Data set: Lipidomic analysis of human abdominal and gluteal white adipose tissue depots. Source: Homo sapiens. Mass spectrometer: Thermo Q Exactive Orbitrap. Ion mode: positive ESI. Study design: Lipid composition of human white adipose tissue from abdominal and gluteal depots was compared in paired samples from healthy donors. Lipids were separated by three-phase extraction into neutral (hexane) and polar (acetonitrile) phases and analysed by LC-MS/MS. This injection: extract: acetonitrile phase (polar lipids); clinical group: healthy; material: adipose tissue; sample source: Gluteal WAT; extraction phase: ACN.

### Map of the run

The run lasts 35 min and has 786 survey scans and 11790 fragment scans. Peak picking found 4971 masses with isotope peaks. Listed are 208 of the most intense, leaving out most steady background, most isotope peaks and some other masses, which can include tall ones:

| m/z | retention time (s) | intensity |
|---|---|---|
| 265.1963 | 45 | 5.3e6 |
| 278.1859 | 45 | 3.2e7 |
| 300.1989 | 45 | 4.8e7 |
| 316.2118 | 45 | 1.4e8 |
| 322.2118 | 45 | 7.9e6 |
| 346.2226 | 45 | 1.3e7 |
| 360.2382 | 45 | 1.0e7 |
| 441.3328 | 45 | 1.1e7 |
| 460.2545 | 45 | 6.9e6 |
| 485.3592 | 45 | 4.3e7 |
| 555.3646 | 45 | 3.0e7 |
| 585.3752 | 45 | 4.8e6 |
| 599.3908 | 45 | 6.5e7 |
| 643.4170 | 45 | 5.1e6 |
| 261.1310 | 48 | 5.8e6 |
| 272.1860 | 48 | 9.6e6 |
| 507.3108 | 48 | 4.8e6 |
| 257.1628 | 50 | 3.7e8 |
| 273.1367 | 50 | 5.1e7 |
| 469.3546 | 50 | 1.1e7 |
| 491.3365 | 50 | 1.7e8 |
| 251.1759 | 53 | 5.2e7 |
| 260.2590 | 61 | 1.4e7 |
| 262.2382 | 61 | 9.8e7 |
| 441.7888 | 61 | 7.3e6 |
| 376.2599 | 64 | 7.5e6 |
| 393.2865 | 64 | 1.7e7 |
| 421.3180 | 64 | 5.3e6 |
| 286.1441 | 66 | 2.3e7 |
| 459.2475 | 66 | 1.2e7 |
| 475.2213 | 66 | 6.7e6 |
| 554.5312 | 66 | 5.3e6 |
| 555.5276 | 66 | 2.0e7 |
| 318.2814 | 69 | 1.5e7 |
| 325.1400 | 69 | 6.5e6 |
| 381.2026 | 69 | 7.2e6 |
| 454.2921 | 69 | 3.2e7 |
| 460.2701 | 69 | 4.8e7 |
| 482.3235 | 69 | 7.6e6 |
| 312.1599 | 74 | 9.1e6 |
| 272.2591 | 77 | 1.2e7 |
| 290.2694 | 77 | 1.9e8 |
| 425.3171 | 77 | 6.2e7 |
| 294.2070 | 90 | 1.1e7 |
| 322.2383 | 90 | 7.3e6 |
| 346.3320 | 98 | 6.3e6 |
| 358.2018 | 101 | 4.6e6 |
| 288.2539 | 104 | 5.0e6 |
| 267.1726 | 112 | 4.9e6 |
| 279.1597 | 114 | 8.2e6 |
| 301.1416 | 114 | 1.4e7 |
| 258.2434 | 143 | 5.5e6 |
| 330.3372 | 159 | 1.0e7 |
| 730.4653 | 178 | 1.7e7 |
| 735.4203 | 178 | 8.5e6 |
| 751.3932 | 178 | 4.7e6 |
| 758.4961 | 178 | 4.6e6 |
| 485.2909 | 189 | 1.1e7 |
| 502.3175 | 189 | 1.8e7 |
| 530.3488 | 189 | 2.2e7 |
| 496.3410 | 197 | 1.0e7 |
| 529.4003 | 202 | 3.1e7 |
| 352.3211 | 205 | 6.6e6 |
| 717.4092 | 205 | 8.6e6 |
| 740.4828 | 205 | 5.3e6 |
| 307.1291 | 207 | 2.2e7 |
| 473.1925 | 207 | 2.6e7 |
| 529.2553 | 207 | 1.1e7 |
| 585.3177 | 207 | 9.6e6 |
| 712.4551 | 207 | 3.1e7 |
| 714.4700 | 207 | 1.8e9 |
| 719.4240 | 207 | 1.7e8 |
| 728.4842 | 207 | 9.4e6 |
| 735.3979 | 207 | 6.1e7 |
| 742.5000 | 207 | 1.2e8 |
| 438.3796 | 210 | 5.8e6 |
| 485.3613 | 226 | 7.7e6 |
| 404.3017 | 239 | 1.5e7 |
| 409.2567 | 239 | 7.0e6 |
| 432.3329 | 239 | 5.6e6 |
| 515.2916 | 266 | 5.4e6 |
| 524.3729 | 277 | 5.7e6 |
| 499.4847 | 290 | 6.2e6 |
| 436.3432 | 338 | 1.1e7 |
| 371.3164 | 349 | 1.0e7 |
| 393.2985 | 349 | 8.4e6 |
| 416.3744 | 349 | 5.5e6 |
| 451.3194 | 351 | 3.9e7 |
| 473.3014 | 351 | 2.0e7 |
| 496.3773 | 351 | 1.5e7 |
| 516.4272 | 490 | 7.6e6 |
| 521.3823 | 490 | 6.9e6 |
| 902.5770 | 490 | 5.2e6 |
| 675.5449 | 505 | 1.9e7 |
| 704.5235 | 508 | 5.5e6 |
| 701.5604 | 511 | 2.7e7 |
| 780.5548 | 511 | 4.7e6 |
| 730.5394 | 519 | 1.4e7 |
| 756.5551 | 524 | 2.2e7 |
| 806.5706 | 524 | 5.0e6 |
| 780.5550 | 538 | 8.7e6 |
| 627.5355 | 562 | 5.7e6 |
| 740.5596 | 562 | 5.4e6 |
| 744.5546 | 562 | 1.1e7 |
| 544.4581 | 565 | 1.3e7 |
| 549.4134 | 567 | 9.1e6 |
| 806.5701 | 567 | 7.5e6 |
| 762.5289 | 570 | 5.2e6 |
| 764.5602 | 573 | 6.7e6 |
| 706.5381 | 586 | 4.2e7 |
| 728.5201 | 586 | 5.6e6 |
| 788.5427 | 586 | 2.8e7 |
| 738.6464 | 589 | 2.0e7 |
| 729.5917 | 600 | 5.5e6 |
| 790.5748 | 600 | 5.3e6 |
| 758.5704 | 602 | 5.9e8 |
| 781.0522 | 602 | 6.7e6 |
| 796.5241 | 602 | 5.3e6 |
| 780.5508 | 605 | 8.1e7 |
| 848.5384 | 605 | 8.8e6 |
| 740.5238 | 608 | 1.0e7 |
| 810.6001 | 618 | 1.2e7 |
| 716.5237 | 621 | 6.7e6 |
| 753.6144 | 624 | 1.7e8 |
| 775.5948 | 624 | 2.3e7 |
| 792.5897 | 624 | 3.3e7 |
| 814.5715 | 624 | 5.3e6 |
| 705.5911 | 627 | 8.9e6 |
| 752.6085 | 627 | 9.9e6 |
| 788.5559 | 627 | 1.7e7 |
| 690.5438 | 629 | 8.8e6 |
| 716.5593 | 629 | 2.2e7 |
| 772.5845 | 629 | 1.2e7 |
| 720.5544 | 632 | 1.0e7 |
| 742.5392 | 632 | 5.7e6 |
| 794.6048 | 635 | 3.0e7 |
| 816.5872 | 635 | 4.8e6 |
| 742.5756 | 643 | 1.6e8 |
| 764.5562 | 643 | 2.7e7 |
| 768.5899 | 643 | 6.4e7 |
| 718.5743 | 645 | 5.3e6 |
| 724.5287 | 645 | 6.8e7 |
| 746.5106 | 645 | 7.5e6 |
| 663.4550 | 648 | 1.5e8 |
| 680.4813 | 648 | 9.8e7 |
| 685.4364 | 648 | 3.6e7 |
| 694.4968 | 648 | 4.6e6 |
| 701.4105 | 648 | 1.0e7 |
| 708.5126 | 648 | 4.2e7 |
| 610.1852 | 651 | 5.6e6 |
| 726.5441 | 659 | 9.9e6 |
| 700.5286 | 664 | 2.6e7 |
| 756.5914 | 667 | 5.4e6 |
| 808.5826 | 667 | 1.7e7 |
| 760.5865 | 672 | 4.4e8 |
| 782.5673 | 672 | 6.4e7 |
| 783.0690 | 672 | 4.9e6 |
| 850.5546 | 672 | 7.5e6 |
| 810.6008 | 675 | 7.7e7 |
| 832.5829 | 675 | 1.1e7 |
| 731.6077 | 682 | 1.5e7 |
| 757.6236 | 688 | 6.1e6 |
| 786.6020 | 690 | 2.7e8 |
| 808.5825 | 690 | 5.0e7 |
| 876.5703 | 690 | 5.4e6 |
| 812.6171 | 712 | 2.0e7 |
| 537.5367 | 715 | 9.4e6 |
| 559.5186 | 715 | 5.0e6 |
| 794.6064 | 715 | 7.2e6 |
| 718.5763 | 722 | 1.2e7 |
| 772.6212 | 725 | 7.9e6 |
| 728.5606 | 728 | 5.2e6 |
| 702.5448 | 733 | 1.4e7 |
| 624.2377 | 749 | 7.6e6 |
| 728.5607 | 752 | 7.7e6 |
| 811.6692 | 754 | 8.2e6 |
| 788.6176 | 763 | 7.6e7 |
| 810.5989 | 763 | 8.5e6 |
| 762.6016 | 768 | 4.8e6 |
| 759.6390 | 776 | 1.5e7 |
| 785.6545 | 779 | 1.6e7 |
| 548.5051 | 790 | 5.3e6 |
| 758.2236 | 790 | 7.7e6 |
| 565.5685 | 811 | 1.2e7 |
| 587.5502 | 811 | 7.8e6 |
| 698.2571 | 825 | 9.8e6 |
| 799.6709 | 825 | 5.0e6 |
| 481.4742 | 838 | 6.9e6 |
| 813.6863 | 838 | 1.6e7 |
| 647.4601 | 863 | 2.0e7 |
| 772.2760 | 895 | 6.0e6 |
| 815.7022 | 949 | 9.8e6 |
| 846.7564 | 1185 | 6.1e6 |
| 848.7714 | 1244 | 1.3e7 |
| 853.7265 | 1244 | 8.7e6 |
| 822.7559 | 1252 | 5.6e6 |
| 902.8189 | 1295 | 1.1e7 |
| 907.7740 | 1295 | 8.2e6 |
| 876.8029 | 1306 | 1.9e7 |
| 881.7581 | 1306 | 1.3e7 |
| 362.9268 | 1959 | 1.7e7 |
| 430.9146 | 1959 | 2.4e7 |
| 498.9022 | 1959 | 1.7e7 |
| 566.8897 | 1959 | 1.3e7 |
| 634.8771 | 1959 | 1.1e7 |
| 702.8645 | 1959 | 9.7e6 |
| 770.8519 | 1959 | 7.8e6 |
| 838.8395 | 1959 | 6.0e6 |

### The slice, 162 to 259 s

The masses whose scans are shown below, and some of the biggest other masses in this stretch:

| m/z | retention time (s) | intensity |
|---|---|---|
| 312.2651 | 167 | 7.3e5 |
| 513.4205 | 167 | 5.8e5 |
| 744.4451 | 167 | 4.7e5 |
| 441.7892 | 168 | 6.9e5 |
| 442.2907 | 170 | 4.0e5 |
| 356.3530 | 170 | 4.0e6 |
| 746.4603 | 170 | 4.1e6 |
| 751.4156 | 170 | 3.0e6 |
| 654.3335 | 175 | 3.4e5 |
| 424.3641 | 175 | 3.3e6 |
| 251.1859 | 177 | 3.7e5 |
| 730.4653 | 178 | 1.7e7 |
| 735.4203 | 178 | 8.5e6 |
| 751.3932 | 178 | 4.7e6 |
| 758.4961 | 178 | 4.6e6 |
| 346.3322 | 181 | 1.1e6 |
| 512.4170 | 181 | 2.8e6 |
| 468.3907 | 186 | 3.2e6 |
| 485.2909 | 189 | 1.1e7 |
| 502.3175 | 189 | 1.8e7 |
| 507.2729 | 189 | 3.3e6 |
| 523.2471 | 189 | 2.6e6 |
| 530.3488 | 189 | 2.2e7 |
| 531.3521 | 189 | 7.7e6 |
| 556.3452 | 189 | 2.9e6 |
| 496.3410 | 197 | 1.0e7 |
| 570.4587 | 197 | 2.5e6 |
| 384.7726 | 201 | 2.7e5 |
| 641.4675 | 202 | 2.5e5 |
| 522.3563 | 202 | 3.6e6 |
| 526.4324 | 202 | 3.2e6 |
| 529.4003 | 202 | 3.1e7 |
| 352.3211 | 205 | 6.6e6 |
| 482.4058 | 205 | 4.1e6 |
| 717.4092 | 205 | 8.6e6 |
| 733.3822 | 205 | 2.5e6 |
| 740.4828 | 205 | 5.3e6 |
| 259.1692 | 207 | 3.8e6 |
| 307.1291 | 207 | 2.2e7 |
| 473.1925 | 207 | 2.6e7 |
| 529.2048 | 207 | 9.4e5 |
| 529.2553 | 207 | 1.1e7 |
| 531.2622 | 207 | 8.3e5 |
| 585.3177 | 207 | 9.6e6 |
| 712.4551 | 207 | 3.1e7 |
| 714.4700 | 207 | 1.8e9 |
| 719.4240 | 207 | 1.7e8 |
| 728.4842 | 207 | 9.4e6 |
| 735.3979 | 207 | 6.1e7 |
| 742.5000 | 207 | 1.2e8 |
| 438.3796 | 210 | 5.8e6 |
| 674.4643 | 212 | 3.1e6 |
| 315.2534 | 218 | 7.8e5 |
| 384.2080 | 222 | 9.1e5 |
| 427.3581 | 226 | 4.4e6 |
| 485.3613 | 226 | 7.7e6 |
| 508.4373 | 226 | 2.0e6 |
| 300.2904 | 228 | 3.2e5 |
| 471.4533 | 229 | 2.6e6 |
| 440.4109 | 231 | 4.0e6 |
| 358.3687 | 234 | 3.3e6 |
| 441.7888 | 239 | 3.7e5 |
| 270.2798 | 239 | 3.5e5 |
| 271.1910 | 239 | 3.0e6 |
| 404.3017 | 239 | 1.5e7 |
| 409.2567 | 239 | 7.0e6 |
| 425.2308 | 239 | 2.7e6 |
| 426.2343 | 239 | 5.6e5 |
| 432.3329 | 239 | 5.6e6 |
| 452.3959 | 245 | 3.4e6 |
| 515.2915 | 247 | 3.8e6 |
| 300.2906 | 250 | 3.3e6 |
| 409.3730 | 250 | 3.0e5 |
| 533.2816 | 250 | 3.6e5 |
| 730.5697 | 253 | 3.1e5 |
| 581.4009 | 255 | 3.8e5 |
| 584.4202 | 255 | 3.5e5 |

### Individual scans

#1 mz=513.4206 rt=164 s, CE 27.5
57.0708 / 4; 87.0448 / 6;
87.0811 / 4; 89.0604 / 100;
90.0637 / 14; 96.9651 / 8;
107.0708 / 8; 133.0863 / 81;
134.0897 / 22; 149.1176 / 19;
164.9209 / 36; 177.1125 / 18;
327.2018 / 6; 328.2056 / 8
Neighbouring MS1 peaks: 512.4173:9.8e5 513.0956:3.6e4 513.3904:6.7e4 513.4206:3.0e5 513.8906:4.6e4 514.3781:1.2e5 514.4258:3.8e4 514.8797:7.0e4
Likely formula C26H54O8 ([M+NH4]+, ion C26H58NO8+). (p = 0.89) Class: Organooxygen compounds. What was isolated is the M+1 isotope of that ion.

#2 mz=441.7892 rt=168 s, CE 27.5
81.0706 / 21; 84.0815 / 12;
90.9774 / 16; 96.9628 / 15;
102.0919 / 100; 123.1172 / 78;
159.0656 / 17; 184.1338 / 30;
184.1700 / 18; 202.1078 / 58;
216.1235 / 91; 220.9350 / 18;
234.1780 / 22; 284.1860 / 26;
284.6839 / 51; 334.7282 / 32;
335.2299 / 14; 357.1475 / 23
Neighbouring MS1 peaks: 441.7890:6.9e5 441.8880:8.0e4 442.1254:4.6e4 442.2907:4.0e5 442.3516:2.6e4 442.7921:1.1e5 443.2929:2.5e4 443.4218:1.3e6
Low-mass fragments fit 159.0656 C7H11O4+, 123.1172 C9H15+, 102.0919 C5H12NO+, 84.0815 C5H10N+, 81.0706 C6H9+.

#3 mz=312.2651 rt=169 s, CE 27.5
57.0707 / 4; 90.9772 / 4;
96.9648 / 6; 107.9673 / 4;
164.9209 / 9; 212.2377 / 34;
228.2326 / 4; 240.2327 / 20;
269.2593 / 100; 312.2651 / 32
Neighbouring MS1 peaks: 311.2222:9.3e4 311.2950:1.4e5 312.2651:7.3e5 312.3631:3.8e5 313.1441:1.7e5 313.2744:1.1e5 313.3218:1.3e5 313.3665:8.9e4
Best ion formula, uncertain: C17H34N3O2+. (p = 0.53).
Assigned peaks: 57.0707: C4H9+; 212.2377: C14H30N+; 228.2326: C14H30NO+; 240.2327: C15H30NO+; 269.2593: C16H33N2O+; 312.2651: C17H34N3O2+ precursor

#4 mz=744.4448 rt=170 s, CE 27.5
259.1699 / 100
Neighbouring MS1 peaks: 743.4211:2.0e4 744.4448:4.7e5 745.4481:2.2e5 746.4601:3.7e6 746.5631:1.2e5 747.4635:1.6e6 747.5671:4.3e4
Ranked ion formulas (unconfirmed): C40H62N3O10+, score 0.35.

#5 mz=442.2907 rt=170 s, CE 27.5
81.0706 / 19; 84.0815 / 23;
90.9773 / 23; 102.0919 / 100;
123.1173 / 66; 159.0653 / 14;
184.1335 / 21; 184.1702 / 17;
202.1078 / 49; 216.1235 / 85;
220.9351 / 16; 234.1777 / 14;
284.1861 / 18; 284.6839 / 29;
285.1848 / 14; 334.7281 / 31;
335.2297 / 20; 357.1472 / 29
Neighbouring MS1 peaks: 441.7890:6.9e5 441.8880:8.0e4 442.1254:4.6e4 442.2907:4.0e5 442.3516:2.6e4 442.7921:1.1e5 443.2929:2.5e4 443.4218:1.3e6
Low-mass fragments fit 123.1173 C9H15+, 102.0919 C5H12NO+, 84.0815 C5H10N+, 81.0706 C6H9+. Possible markers: 84.0815 (lysine or pipecolate immonium).

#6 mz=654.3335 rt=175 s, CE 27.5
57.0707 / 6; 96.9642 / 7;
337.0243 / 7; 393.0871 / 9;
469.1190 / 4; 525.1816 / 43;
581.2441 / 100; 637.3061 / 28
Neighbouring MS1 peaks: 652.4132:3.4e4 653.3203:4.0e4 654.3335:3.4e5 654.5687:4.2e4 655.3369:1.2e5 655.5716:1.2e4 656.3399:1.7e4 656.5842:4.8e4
Best ion formula, uncertain: C33H54NO8P2+. (p = 0.58).
Assigned peaks: 57.0707: C4H9+; 337.0243: C11H15O8P2+; 393.0871: C15H23O8P2+; 469.1190: C21H27O8P2+; 525.1816: C25H35O8P2+; 581.2441: C29H43O8P2+; 637.3061: C33H51O8P2+
Candidates for C33H50O8P2 [M+NH4]+, with the chance of each: CC(C)(C)c1ccc(OP2(=O)OCC3(CO2)COP(=O)(Oc2ccc(C(C)(C)C)cc2C(C)(C)C)OC3)c(C(C)(C)C)c1: 28%; none of these: 72%

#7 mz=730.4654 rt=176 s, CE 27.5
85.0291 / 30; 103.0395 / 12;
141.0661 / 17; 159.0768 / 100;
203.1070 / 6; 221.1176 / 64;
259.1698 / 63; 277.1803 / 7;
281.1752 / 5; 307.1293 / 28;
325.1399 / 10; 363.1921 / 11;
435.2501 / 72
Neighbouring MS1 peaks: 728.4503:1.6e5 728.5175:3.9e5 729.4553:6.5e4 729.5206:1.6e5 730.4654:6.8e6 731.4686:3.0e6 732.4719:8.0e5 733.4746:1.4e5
Likely formula C40H60N2O9 ([M+NH4]+, ion C40H64N3O9+). (p = 0.79).
Assigned peaks: 85.0291: C4H5O2+; 103.0395: C4H7O3+; 141.0661: C6H9N2O2+; 159.0768: C6H11N2O3+; 203.1070: C13H15O2+; 221.1176: C13H17O3+; 259.1698: C17H23O2+; 277.1803: C17H25O3+; 281.1752: C16H25O4+; 307.1293: C15H19N2O5+; 325.1399: C15H21N2O6+; 363.1921: C19H27N2O5+; 435.2501: C23H35N2O6+

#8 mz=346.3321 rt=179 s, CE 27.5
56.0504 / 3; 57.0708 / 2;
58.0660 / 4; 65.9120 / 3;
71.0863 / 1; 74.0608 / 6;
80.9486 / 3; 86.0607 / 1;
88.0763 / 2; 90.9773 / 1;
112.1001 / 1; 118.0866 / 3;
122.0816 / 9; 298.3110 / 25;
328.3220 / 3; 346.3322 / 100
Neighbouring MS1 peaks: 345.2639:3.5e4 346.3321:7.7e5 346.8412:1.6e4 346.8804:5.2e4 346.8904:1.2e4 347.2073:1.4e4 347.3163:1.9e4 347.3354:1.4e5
Tentatively N,N-bis(2-hydroxyethyl)hexadecan-1-amine oxide, CCCCCCCCCCCCCCCC[N+]([O-])(CCO)CCO or a related isomer (C20H43NO3, [M+H]+). (p = 0.59).
Assigned peaks: 56.0504: C3H6N+; 57.0708: C4H9+; 58.0660: C3H8N+; 71.0863: C5H11+; 74.0608: C3H8NO+; 86.0607: C4H8NO+; 88.0763: C4H10NO+; 118.0866: C5H12NO2+; 122.0816: C4H12NO3+; 298.3110: C19H40NO+; 328.3220: C20H42NO2+; 346.3322: C20H44NO3+ precursor

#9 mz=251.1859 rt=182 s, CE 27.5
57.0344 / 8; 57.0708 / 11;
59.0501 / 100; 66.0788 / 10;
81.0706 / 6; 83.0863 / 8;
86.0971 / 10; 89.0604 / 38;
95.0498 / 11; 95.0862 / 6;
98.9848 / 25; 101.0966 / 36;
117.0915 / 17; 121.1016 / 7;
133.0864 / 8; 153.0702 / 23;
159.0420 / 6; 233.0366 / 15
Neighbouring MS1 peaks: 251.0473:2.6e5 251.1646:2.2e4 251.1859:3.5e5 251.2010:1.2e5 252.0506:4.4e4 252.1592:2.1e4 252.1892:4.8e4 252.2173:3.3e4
Low-mass fragments fit 133.0864 C6H13O3+, 117.0915 C6H13O2+, 101.0966 C6H13O+, 89.0604 C4H9O2+, 86.0971 C5H12N+. Possible markers: 89.0604 (polyethylene glycol unit). The spectrum may be mixed.

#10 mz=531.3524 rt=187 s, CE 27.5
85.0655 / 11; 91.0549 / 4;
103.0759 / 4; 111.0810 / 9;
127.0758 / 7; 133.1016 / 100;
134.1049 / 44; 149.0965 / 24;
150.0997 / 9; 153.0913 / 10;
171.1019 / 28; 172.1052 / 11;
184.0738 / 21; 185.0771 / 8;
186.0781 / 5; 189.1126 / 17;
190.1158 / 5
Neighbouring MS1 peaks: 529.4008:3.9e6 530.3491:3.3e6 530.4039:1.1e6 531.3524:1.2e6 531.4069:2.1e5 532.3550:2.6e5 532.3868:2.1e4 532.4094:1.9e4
Likely formula C31H44O6 ([M+NH4]+, ion C31H48NO6+). What was isolated is the M+1 isotope of that ion. (p = 0.84)

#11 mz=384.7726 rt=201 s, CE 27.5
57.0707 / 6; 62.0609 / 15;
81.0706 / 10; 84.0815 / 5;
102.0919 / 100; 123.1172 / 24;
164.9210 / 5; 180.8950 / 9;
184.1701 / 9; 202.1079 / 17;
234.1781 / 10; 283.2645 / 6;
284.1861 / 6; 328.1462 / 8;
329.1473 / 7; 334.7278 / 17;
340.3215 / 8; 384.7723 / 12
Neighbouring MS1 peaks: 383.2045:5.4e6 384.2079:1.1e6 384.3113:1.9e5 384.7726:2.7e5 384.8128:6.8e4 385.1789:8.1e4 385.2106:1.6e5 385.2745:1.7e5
Low-mass fragments fit 123.1172 C9H15+, 102.0919 C5H12NO+, 81.0706 C6H9+. The spectrum may be mixed.

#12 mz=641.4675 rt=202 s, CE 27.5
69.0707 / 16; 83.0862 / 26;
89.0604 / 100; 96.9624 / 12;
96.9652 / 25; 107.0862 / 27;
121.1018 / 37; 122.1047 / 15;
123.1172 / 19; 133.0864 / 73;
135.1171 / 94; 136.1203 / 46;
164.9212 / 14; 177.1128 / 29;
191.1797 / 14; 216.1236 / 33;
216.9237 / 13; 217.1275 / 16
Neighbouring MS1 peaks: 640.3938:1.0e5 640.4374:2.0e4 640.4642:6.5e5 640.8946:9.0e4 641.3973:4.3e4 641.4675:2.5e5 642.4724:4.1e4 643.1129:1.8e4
Low-mass fragments fit 135.1171 C10H15+, 133.0864 C6H13O3+, 123.1172 C9H15+, 121.1018 C9H13+, 107.0862 C8H11+, 89.0604 C4H9O2+, 83.0862 C6H11+, 69.0707 C5H9+. Possible markers: 133.0864 (polyethylene glycol unit), 89.0604 (polyethylene glycol unit).

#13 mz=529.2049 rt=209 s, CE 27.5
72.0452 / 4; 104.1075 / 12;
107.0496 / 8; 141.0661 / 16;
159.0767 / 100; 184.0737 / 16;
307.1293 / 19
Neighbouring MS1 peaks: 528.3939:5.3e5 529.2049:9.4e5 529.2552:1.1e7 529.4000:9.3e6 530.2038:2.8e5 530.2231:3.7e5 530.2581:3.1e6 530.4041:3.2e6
Ranked ion formulas (unconfirmed): C23H33N2O12+, score 0.44. Low-mass fragments fit 159.0767 C6H11N2O3+, 141.0661 C6H9N2O2+, 107.0496 C7H7O+, 104.1075 C5H14NO+. The spectrum may be mixed.

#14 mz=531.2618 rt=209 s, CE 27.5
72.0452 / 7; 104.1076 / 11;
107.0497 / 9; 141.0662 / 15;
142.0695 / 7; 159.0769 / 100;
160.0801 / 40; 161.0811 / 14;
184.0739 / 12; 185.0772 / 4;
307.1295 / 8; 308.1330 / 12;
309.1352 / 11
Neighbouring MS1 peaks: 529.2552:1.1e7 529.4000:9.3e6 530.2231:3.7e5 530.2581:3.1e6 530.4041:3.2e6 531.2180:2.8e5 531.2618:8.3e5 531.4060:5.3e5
Likely formula C28H36N2O8 ([M+H]+, ion C28H37N2O8+). What was isolated is the M+2 isotope of that ion. (p = 0.72)

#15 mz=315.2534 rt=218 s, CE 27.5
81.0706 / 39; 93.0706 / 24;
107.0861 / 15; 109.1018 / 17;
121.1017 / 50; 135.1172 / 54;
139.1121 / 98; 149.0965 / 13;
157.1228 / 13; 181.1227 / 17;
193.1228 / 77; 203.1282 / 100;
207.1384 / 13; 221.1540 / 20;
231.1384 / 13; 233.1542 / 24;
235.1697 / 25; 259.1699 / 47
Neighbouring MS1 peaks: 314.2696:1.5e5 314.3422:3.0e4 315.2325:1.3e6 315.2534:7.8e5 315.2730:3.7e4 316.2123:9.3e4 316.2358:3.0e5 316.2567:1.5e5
Tentatively Dibutyl sebacate, CCCCOC(=O)CCCCCCCCC(=O)OCCCC or a related isomer (C18H34O4, [M+H]+). (p = 0.56) The spectrum may be mixed.
Assigned peaks: 81.0706: C6H9+; 93.0706: C7H9+; 107.0861: C8H11+; 109.1018: C8H13+; 121.1017: C9H13+; 135.1172: C10H15+; 139.1121: C9H15O+; 149.0965: C10H13O+; 157.1228: C9H17O2+; 203.1282: C10H19O4+; 235.1697: C15H23O2+
Candidates for C18H34O4 [M+H]+, with the chance of each: Dibutyl sebacate, CCCCOC(=O)CCCCCCCCC(=O)OCCCC: 36%; 10-O-butan-2-yl 1-O-butyl decanedioate, CCCCOC(=O)CCCCCCCCC(=O)OC(C)CC: 4%; 10-octoxy-10-oxodecanoic acid, CCCCCCCCOC(=O)CCCCCCCCC(=O)O: 3%; none of these: 57%

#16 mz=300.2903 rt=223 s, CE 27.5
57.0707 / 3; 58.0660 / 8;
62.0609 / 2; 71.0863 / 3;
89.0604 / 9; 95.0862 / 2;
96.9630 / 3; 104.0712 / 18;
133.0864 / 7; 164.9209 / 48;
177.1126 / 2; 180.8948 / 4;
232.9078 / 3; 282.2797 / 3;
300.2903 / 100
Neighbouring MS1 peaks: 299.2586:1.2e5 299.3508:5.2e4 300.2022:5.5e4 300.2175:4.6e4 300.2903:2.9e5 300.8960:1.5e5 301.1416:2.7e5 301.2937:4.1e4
The ion is C18H38NO2+.

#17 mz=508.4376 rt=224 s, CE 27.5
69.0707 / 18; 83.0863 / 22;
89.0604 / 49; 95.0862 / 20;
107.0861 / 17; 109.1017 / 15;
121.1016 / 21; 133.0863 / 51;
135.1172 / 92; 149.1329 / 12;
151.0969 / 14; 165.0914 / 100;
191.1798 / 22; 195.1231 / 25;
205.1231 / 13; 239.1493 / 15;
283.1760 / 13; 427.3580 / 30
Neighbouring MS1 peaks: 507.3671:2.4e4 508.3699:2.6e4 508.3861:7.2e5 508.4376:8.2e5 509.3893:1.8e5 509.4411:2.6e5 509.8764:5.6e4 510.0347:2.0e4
Best ion formula, uncertain: C31H58NO4+. The call may need more than this one scan. (p = 0.77).
Assigned peaks: 69.0707: C5H9+; 83.0863: C6H11+; 95.0862: C7H11+; 107.0861: C8H11+; 109.1017: C8H13+; 121.1016: C9H13+; 135.1172: C10H15+; 149.1329: C11H17+; 151.0969: C6H15O4+; 165.0914: C10H13O2+; 191.1798: C14H23+; 205.1231: C13H17O2+; 427.3580: C29H47O2+

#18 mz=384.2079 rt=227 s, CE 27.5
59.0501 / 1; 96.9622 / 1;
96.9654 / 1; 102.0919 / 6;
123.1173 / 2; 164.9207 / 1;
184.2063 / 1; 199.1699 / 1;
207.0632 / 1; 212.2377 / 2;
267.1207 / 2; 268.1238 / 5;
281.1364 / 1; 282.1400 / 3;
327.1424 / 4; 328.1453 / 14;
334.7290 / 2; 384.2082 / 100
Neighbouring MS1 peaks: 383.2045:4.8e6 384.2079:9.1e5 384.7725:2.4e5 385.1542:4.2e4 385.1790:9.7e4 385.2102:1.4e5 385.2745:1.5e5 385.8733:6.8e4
The ion is C18H32NaO7+. What was isolated is the M+1 isotope of that ion.

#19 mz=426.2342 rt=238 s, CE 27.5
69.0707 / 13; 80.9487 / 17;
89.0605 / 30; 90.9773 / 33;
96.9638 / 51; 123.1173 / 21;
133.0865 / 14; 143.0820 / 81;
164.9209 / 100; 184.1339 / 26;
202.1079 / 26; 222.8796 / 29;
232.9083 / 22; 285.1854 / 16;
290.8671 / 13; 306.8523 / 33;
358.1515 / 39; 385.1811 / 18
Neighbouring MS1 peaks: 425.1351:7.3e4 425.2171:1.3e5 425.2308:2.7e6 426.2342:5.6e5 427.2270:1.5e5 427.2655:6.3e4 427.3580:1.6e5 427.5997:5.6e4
Low-mass fragments fit 143.0820 C6H11N2O2+, 133.0865 C6H13O3+, 123.1173 C9H15+, 89.0605 C4H9O2+. Possible markers: 89.0605 (polyethylene glycol unit).

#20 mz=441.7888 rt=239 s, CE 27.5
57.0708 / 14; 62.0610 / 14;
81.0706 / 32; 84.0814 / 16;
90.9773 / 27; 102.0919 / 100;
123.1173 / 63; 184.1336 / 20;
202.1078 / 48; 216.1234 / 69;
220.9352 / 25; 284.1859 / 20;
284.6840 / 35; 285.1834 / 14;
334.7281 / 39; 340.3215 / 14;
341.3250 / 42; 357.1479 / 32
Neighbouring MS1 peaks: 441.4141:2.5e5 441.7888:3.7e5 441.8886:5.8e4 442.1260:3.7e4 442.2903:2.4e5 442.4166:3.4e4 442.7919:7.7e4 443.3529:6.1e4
Low-mass fragments fit 123.1173 C9H15+, 102.0919 C5H12NO+, 84.0814 C5H10N+, 81.0706 C6H9+. Possible markers: 84.0814 (lysine or pipecolate immonium).

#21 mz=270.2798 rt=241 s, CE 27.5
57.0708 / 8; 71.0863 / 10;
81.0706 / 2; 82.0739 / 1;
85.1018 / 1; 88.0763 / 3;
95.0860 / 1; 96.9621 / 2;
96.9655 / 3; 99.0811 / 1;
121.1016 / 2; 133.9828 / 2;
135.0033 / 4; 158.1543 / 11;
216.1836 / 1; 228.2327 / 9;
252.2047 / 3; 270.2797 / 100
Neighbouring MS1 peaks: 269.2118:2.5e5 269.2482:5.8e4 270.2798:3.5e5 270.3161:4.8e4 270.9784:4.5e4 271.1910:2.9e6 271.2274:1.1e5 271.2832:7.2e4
Best ion formula, uncertain: C17H36NO+. (p = 0.89).
Assigned peaks: 57.0708: C4H9+; 71.0863: C5H11+; 81.0706: C6H9+; 85.1018: C6H13+; 88.0763: C4H10NO+; 95.0860: C7H11+; 99.0811: C6H11O+; 121.1016: C9H13+; 158.1543: C9H20NO+; 228.2327: C14H30NO+; 270.2797: C17H36NO+ precursor
Candidates for C17H35NO [M+H]+, with the chance of each: Heptadecanamide, CCCCCCCCCCCCCCCCC(N)=O: 7%; 7-methyl-N-octyloctanamide, CCCCCCCCNC(=O)CCCCCC(C)C: 3%; none of these: 90%

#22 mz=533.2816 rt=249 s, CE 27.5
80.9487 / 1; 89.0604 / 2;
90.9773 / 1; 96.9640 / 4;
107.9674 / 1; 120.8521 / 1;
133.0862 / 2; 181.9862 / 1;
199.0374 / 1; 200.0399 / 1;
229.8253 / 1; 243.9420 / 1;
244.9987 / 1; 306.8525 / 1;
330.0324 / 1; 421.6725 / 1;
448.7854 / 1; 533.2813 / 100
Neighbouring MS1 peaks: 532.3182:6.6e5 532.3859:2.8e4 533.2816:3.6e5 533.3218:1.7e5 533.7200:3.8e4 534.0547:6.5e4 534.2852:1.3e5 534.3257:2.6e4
Low-mass fragments fit 133.0862 C6H13O3+, 89.0604 C4H9O2+. Possible markers: 133.0862 (polyethylene glycol unit), 89.0604 (polyethylene glycol unit).

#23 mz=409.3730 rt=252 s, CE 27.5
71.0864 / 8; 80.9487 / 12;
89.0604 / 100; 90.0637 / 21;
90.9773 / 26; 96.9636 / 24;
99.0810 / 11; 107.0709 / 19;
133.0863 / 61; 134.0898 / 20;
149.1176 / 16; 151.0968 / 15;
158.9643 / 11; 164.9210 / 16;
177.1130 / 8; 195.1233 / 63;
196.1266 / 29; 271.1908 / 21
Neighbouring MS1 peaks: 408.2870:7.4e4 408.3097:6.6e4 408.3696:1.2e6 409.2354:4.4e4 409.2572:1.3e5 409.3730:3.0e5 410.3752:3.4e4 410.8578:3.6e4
Tentatively 2-[2-[2-(2-tetradecoxyethoxy)ethoxy]ethoxy]ethanol, CCCCCCCCCCCCCCOCCOCCOCCOCCO or a related isomer (C22H46O5, [M+NH4]+). What was isolated is the M+1 isotope of that ion. (p = 0.59)

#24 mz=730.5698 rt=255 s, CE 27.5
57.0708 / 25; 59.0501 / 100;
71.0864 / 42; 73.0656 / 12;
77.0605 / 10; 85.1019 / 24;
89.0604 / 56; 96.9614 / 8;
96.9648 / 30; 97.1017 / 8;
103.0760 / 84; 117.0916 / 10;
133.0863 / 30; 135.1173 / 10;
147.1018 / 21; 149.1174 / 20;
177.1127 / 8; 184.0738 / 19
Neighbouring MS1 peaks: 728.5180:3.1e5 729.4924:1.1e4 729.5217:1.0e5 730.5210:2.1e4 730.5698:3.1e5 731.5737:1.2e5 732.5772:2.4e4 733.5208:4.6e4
Likely formula C37H76O12 ([M+NH4]+, ion C37H80NO12+). (p = 0.87).
Assigned peaks: 57.0708: C4H9+; 59.0501: C3H7O+; 71.0864: C5H11+; 73.0656: C4H9O+; 77.0605: C3H9O2+; 85.1019: C6H13+; 89.0604: C4H9O2+; 97.1017: C7H13+; 103.0760: C5H11O2+; 117.0916: C6H13O2+; 133.0863: C6H13O3+; 135.1173: C10H15+; 147.1018: C7H15O3+; 149.1174: C7H17O3+; 177.1127: C8H17O4+
Candidates for C37H76O12 [M+NH4]+, with the chance of each: CCCCCCCCCCCCCCOCCOCCOCCOCCOCCOCCOCCOCCOCCOCCOCCOC (in silico): 19%; CCCCCCCCCCCCCCCOCCOCCOCCOCCOCCOCCOCCOCCOCCOCCOCCO: 5%; none of these: 76%

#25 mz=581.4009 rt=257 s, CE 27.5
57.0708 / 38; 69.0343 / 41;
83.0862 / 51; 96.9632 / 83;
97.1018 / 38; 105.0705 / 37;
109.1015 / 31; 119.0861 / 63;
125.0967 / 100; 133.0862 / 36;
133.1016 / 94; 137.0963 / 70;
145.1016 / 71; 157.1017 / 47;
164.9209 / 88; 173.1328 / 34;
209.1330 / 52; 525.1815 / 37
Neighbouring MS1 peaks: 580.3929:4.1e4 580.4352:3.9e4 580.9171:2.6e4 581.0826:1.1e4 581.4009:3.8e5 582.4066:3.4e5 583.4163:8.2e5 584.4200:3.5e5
Best ion formula, uncertain: C40H53O3+. The call may need more than this one scan. (p = 0.72).
Assigned peaks: 57.0708: C4H9+; 69.0343: C4H5O+; 83.0862: C6H11+; 97.1018: C7H13+; 105.0705: C8H9+; 109.1015: C8H13+; 119.0861: C9H11+; 125.0967: C8H13O+; 133.1016: C10H13+; 137.0963: C9H13O+; 145.1016: C11H13+; 157.1017: C12H13+; 173.1328: C13H17+; 209.1330: C16H17+

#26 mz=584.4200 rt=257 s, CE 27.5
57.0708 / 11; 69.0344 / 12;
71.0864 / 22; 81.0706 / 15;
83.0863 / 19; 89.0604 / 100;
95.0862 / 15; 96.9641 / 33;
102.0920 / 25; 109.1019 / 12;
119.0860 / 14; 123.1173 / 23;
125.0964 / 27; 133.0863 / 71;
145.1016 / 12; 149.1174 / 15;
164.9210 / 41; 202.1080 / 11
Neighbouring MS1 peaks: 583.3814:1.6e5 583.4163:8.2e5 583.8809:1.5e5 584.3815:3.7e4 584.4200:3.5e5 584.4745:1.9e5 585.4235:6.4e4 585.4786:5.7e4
Likely formula C40H54O3 ([M+H]+, ion C40H55O3+). What was isolated is the M+1 isotope of that ion. (p = 0.86)

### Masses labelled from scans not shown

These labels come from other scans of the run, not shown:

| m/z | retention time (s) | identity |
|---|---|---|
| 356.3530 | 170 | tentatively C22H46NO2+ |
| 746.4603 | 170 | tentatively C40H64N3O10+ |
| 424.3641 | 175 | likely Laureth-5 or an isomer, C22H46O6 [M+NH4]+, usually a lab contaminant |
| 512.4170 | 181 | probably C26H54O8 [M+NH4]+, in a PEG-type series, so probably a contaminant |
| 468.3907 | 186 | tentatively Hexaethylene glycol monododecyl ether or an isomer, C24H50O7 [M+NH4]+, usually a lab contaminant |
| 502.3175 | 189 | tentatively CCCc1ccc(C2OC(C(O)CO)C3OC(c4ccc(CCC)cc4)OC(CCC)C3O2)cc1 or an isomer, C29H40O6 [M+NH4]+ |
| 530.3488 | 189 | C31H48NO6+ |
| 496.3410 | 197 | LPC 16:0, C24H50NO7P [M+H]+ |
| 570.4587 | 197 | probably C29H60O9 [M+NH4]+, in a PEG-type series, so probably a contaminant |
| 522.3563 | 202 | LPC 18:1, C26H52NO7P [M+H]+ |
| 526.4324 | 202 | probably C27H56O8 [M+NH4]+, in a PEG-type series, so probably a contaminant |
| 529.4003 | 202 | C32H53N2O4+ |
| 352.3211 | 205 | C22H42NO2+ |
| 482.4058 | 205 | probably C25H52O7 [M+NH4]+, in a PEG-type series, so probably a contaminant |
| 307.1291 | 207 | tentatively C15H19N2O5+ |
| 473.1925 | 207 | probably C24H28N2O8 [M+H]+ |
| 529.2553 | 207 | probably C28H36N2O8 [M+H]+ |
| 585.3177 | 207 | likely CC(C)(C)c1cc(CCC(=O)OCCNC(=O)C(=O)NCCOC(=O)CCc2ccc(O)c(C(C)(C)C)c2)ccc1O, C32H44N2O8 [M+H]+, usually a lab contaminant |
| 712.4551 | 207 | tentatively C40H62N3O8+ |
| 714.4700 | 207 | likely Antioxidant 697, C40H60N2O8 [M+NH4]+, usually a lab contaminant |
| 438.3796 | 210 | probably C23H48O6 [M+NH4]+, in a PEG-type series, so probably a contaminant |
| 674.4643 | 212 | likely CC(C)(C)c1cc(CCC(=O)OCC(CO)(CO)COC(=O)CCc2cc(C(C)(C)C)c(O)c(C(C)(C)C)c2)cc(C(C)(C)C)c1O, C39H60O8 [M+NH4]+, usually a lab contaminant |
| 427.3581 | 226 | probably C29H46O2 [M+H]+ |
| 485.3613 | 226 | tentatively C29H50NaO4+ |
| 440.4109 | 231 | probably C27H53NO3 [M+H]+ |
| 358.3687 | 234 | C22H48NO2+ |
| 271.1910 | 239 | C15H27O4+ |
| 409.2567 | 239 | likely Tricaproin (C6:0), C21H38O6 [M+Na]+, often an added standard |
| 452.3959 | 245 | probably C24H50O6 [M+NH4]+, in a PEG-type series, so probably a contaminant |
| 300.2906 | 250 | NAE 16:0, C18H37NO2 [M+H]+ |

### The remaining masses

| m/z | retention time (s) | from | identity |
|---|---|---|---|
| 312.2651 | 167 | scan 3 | tentatively C17H34N3O2+ |
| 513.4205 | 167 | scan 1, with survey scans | probably an isotope peak of 512.4171 |
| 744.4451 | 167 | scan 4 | unknown |
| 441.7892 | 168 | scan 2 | unknown |
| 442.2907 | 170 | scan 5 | unknown |
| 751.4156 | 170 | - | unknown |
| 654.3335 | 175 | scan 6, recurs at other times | tentatively C33H54NO8P2+ (perhaps background, or a peak's tail) |
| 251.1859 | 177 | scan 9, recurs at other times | unknown (perhaps background, or a peak's tail) |
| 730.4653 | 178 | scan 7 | probably C40H60N2O9 [M+NH4]+ |
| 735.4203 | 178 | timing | probably [M+Na]+ of the molecule that gives 730.4653 (C40H60N2O9) |
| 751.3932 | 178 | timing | probably [M+K]+ of the molecule that gives 730.4653 (C40H60N2O9) |
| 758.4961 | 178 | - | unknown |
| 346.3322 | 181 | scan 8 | tentatively N,N-bis(2-hydroxyethyl)hexadecan-1-amine oxide or an isomer, C20H43NO3 [M+H]+, usually a lab contaminant |
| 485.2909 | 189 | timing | probably [M+H]+ of the molecule that gives 502.3175 (C29H40O6) |
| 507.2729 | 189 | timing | probably [M+Na]+ of the molecule that gives 502.3175 (C29H40O6) |
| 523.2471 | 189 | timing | probably [M+K]+ of the molecule that gives 502.3175 (C29H40O6) |
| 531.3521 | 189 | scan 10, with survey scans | probably an isotope peak of 530.3488 |
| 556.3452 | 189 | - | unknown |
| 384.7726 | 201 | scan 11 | unknown |
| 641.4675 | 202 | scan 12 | unknown |
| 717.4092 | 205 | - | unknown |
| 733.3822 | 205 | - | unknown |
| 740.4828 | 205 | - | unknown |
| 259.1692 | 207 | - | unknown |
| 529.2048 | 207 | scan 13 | unknown |
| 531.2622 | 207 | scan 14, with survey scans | probably an isotope peak of 529.2553 |
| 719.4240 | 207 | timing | probably [M+Na]+ of the molecule that gives 714.4700 (likely Antioxidant 697), usually a lab contaminant |
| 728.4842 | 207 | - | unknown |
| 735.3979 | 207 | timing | probably [M+K]+ of the molecule that gives 714.4700 (likely Antioxidant 697), usually a lab contaminant |
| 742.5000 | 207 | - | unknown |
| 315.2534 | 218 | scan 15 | tentatively Dibutyl sebacate or an isomer, C18H34O4 [M+H]+ (the spectrum may be mixed), usually a lab contaminant |
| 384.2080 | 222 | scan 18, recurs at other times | perhaps an isotope peak of C18H32NaO7+ (perhaps background, or a peak's tail) |
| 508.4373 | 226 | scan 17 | tentatively C31H58NO4+ |
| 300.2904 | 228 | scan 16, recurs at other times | probably C18H38NO2+ (perhaps background, or a peak's tail) |
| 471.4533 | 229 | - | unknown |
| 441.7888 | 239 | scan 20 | unknown |
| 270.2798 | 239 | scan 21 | tentatively C17H36NO+ |
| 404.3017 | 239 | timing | probably [M+NH4]+ of the molecule that gives 409.2567 (likely Tricaproin (C6:0)), often an added standard |
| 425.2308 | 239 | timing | probably [M+K]+ of the molecule that gives 409.2567 (likely Tricaproin (C6:0)), often an added standard |
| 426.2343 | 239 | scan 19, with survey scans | probably an isotope peak of 425.2308 |
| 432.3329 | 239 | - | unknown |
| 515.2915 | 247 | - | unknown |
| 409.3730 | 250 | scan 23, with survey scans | probably an isotope peak of 408.3696 |
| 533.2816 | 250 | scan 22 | unknown |
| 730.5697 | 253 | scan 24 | probably C37H76O12 [M+NH4]+ |
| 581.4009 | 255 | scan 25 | tentatively C40H53O3+ |
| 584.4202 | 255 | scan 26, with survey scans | probably an isotope peak of 583.4163 |

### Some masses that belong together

- At 178 s, 3 masses probably come from one molecule, C40H60N2O9: 730.4653 [M+NH4]+, 735.4203 [M+Na]+ and 751.3932 [M+K]+.
- At 189 s, 4 masses probably come from one molecule, tentatively CCCc1ccc(C2OC(C(O)CO)C3OC(c4ccc(CCC)cc4)OC(CCC)C3O2)cc1 or an isomer (C29H40O6): 502.3175 [M+NH4]+, 485.2909 [M+H]+, 507.2729 [M+Na]+ and 523.2471 [M+K]+.
- At 207 s, 3 masses probably come from one molecule, likely Antioxidant 697 (C40H60N2O8), usually a lab contaminant: 714.4700 [M+NH4]+, 719.4240 [M+Na]+ and 735.3979 [M+K]+.
- At 239 s, 3 masses probably come from one molecule, likely Tricaproin (C6:0) (C21H38O6), often an added standard: 409.2567 [M+Na]+, 404.3017 [M+NH4]+ and 425.2308 [M+K]+.